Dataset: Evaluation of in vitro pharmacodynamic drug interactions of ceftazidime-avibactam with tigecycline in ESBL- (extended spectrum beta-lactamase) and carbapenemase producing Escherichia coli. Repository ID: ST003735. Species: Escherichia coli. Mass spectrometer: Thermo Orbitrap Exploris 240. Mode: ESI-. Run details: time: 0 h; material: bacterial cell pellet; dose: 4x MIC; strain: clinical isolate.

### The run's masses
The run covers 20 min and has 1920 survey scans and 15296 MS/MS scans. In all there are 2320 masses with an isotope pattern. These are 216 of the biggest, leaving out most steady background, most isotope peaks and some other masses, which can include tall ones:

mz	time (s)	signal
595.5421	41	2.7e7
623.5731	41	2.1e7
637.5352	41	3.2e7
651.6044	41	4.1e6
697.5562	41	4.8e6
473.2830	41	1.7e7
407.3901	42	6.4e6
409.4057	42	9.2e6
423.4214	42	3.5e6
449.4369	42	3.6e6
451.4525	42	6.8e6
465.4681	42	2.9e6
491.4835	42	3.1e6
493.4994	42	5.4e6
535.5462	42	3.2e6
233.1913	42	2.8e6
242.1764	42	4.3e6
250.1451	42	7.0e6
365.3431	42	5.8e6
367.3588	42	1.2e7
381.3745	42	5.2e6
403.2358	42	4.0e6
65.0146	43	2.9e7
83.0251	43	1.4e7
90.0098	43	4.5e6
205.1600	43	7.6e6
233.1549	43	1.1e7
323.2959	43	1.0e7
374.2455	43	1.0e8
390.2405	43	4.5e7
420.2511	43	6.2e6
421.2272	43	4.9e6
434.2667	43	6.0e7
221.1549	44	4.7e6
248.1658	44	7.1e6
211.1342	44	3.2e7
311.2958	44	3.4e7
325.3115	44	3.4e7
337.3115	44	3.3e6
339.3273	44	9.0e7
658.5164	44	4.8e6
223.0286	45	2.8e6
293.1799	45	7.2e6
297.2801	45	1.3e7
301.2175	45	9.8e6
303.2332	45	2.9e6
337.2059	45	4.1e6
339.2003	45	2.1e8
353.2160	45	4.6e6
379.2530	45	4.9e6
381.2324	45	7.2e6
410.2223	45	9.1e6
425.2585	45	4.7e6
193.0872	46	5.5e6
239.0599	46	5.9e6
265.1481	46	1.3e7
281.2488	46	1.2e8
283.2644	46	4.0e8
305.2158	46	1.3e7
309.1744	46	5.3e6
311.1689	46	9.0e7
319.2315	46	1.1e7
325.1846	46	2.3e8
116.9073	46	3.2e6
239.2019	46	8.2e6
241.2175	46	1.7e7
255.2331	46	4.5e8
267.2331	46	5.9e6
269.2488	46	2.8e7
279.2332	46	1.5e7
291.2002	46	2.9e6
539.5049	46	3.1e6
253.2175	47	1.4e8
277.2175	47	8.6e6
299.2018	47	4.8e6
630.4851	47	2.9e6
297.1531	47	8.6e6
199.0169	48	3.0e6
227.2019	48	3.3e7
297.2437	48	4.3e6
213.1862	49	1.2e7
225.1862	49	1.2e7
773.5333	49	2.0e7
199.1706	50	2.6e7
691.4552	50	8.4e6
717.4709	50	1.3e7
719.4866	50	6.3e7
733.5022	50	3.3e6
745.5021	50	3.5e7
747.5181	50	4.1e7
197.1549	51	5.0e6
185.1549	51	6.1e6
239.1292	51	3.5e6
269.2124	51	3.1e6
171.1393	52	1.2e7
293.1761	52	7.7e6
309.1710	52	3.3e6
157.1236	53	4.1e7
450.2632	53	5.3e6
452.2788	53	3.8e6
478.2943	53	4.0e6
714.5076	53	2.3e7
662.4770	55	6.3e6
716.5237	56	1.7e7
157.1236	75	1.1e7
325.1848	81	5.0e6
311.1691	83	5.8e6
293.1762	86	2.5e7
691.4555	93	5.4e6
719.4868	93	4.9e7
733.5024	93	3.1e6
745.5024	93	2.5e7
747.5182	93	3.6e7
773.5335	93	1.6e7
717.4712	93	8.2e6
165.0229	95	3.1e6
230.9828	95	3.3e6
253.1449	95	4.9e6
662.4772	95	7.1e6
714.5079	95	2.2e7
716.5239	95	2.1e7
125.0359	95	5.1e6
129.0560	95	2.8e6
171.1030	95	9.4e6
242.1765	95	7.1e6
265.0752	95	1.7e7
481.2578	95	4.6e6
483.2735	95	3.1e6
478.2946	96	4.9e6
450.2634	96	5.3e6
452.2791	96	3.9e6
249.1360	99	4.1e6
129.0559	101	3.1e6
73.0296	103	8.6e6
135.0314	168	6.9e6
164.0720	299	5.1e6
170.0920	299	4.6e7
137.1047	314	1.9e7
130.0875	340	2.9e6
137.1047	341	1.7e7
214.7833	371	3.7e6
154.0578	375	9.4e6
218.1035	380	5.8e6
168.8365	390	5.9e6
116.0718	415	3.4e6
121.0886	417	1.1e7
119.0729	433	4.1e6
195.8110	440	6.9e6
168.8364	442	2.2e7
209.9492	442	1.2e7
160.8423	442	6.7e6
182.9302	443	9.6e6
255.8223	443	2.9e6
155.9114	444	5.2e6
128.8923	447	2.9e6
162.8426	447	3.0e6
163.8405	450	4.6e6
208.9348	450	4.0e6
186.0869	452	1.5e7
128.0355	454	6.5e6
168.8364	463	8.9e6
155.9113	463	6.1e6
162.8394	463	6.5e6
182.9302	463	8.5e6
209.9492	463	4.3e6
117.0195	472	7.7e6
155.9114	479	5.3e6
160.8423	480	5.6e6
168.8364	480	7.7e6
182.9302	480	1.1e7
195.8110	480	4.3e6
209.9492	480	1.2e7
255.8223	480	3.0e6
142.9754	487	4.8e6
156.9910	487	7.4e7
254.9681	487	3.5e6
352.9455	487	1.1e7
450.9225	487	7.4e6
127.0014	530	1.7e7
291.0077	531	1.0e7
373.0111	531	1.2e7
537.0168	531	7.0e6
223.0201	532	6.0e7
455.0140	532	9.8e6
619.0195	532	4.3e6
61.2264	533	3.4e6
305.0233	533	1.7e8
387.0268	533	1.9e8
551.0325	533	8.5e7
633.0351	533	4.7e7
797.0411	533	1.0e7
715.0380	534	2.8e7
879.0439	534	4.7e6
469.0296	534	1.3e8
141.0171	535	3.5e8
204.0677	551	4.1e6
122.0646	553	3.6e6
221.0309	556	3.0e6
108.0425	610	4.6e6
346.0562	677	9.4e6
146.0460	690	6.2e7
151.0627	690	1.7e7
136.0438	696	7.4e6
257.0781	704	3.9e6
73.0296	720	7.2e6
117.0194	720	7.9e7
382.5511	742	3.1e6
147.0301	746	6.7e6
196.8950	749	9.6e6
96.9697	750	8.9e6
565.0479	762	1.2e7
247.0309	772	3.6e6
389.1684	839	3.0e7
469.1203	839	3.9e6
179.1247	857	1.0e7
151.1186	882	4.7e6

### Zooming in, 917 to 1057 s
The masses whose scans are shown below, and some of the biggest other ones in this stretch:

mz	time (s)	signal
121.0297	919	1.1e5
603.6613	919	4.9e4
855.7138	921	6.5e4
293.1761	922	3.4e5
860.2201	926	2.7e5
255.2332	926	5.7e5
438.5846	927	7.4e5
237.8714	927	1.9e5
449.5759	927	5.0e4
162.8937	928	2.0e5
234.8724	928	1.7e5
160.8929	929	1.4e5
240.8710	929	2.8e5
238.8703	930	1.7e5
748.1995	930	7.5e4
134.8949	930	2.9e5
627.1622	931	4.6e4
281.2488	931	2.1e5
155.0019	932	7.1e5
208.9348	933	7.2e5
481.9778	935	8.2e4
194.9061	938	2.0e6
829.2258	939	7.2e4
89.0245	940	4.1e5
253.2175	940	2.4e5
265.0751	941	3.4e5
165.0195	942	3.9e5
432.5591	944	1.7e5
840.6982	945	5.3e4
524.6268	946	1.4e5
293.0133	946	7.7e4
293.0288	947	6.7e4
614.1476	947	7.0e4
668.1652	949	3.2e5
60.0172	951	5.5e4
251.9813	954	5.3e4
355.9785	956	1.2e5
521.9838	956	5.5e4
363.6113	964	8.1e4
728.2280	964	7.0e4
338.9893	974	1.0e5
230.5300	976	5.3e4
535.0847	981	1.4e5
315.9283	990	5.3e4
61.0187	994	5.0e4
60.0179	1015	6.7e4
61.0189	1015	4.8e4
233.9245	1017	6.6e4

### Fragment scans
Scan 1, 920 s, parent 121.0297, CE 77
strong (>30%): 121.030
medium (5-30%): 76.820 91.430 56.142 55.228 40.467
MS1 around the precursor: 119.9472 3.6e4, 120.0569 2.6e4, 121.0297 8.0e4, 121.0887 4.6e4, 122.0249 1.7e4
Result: Ion formula C7H5O2-; adduct and structure open. A better scan would help confirm this.

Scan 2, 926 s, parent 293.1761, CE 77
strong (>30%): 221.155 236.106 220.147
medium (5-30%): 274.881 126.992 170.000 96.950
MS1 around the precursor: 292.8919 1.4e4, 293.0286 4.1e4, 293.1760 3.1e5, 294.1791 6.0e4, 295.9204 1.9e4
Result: Ranked ion formulas (unconfirmed): C17H25O4-, score 0.86. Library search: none.

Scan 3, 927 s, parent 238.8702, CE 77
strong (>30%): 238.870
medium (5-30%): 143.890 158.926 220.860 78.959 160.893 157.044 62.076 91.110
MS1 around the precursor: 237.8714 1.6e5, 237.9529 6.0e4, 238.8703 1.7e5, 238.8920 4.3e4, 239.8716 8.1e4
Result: Reads as inorganic or metal-containing ion. (p = 0.80)

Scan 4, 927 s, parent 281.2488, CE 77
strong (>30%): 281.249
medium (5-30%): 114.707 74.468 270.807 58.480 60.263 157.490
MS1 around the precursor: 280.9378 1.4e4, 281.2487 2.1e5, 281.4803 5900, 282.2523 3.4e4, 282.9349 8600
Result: Ion formula C18H33O2-; adduct and structure open. A better scan would help confirm this.

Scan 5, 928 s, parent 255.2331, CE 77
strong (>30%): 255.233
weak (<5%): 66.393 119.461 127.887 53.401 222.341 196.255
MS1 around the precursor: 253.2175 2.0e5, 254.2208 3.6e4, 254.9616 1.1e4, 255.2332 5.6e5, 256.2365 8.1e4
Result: Ion formula C16H31O2-; adduct and structure open. A better scan would help confirm this.

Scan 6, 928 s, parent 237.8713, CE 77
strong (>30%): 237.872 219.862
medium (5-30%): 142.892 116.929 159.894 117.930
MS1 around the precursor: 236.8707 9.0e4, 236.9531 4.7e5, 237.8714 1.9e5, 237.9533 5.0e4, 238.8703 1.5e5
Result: Reads as inorganic or metal-containing ion. (p = 0.80)

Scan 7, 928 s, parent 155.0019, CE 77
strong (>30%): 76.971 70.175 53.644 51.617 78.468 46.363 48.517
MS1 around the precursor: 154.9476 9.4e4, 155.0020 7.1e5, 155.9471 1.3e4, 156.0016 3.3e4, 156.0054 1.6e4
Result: Ion formula C3H7O5S-; adduct and structure open. A better scan would help confirm this.

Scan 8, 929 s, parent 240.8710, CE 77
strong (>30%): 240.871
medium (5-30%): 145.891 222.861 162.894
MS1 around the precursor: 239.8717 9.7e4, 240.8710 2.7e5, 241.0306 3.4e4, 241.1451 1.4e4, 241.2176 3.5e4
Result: Reads as inorganic or metal-containing ion. A better scan would help confirm this. (p = 0.78)

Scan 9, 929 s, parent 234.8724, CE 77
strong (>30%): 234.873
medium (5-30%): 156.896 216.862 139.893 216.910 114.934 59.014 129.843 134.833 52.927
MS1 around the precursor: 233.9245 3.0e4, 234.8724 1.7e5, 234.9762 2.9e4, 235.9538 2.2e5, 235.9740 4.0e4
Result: Reads as inorganic or metal-containing ion. (p = 0.80)

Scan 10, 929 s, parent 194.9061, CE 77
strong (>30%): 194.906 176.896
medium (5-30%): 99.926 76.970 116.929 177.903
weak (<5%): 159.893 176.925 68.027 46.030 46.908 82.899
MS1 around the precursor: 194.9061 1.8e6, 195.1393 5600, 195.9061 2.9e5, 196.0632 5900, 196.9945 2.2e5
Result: Reads as inorganic or metal-containing ion. (p = 0.80)

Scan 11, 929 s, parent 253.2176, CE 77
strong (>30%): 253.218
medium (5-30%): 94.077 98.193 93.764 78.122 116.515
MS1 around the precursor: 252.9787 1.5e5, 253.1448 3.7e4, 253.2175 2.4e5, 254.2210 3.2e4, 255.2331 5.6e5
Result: Ion formula C16H29O2-; adduct and structure open. A better scan would help confirm this.

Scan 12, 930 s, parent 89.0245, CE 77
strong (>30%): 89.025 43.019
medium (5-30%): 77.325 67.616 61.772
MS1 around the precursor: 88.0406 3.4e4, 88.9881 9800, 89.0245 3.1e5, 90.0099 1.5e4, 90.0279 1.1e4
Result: Ion formula C3H5O3-; adduct and structure open. A better scan would help confirm this. (p = 0.98).
Assigned peaks:
43.019: C2H3O- loss of CH2O2
89.025: C3H5O3- (precursor)

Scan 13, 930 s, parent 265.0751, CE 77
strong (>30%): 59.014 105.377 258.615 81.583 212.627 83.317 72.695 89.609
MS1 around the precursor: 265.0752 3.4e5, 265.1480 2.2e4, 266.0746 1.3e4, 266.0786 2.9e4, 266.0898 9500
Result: Ion formula C10H17O6S-; adduct and structure open. A better scan would help confirm this. Some main peaks are unassigned, so the spectrum may be mixed.

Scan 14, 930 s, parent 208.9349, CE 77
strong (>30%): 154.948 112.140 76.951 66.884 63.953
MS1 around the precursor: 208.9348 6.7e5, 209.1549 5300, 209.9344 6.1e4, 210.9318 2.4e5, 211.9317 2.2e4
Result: Tentative composition C2H6ClO5S2-. This ion alone may not settle the call. Some main peaks are unassigned, so the spectrum may be mixed.

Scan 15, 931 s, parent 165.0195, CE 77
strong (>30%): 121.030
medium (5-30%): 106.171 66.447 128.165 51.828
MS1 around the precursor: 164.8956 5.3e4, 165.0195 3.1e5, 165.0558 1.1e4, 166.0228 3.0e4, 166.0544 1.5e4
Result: Ion C8H5O4-, likely [M-H]- of C8H6O4; structure open. A better scan would help confirm this. (p = 0.86).
Assigned peaks:
121.030: C7H5O2- loss of CO2

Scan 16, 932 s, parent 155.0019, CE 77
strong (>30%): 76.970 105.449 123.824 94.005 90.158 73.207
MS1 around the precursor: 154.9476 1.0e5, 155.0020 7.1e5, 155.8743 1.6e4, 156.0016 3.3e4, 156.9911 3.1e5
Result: Tentative composition C3H7O5S-. A better scan would help confirm this.

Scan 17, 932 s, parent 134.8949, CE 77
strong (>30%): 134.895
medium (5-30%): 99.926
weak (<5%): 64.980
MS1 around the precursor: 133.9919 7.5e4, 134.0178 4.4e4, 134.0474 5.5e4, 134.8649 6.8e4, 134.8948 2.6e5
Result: Reads as inorganic or metal-containing ion. A better scan would help confirm this. (p = 0.78)

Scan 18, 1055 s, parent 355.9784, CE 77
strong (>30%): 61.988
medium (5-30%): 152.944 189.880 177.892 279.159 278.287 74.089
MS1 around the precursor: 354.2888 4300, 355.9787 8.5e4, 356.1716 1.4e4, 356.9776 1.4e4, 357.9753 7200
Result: Ranked ion formulas (unconfirmed): C9H11ClN3O6S2-, score 0.14. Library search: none.

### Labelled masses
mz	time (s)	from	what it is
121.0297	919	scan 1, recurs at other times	probably C7H5O2- (perhaps background, or a peak's tail)
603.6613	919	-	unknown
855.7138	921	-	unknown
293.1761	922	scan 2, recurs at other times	unknown (perhaps background, or a peak's tail)
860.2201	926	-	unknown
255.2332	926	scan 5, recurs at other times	probably C16H31O2- (perhaps background, or a peak's tail)
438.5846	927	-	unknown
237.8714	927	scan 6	probably an inorganic or metal-containing ion
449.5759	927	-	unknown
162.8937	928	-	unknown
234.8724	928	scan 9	probably an inorganic or metal-containing ion
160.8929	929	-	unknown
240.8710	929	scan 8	probably an inorganic or metal-containing ion
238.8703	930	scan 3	probably an inorganic or metal-containing ion
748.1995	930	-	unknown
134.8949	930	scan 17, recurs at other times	probably an inorganic or metal-containing ion (perhaps background, or a peak's tail)
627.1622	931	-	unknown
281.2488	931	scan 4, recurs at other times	probably C18H33O2- (perhaps background, or a peak's tail)
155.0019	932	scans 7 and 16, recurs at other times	probably C3H7O5S- (perhaps background, or a peak's tail)
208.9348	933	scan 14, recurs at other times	tentatively C2H6ClO5S2- (the spectrum may be mixed) (perhaps background, or a peak's tail)
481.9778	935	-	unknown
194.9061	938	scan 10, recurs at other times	probably an inorganic or metal-containing ion (perhaps background, or a peak's tail)
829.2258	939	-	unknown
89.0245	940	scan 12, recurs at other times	probably C3H5O3- (perhaps background, or a peak's tail)
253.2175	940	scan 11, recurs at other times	probably C16H29O2- (perhaps background, or a peak's tail)
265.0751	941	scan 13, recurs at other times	probably C10H17O6S- (the spectrum may be mixed) (perhaps background, or a peak's tail)
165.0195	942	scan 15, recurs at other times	probably C8H6O4 [M-H]- (perhaps background, or a peak's tail)
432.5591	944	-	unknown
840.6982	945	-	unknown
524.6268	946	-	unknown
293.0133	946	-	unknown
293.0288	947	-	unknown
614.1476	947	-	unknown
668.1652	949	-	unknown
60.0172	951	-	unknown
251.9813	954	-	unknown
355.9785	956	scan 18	unknown
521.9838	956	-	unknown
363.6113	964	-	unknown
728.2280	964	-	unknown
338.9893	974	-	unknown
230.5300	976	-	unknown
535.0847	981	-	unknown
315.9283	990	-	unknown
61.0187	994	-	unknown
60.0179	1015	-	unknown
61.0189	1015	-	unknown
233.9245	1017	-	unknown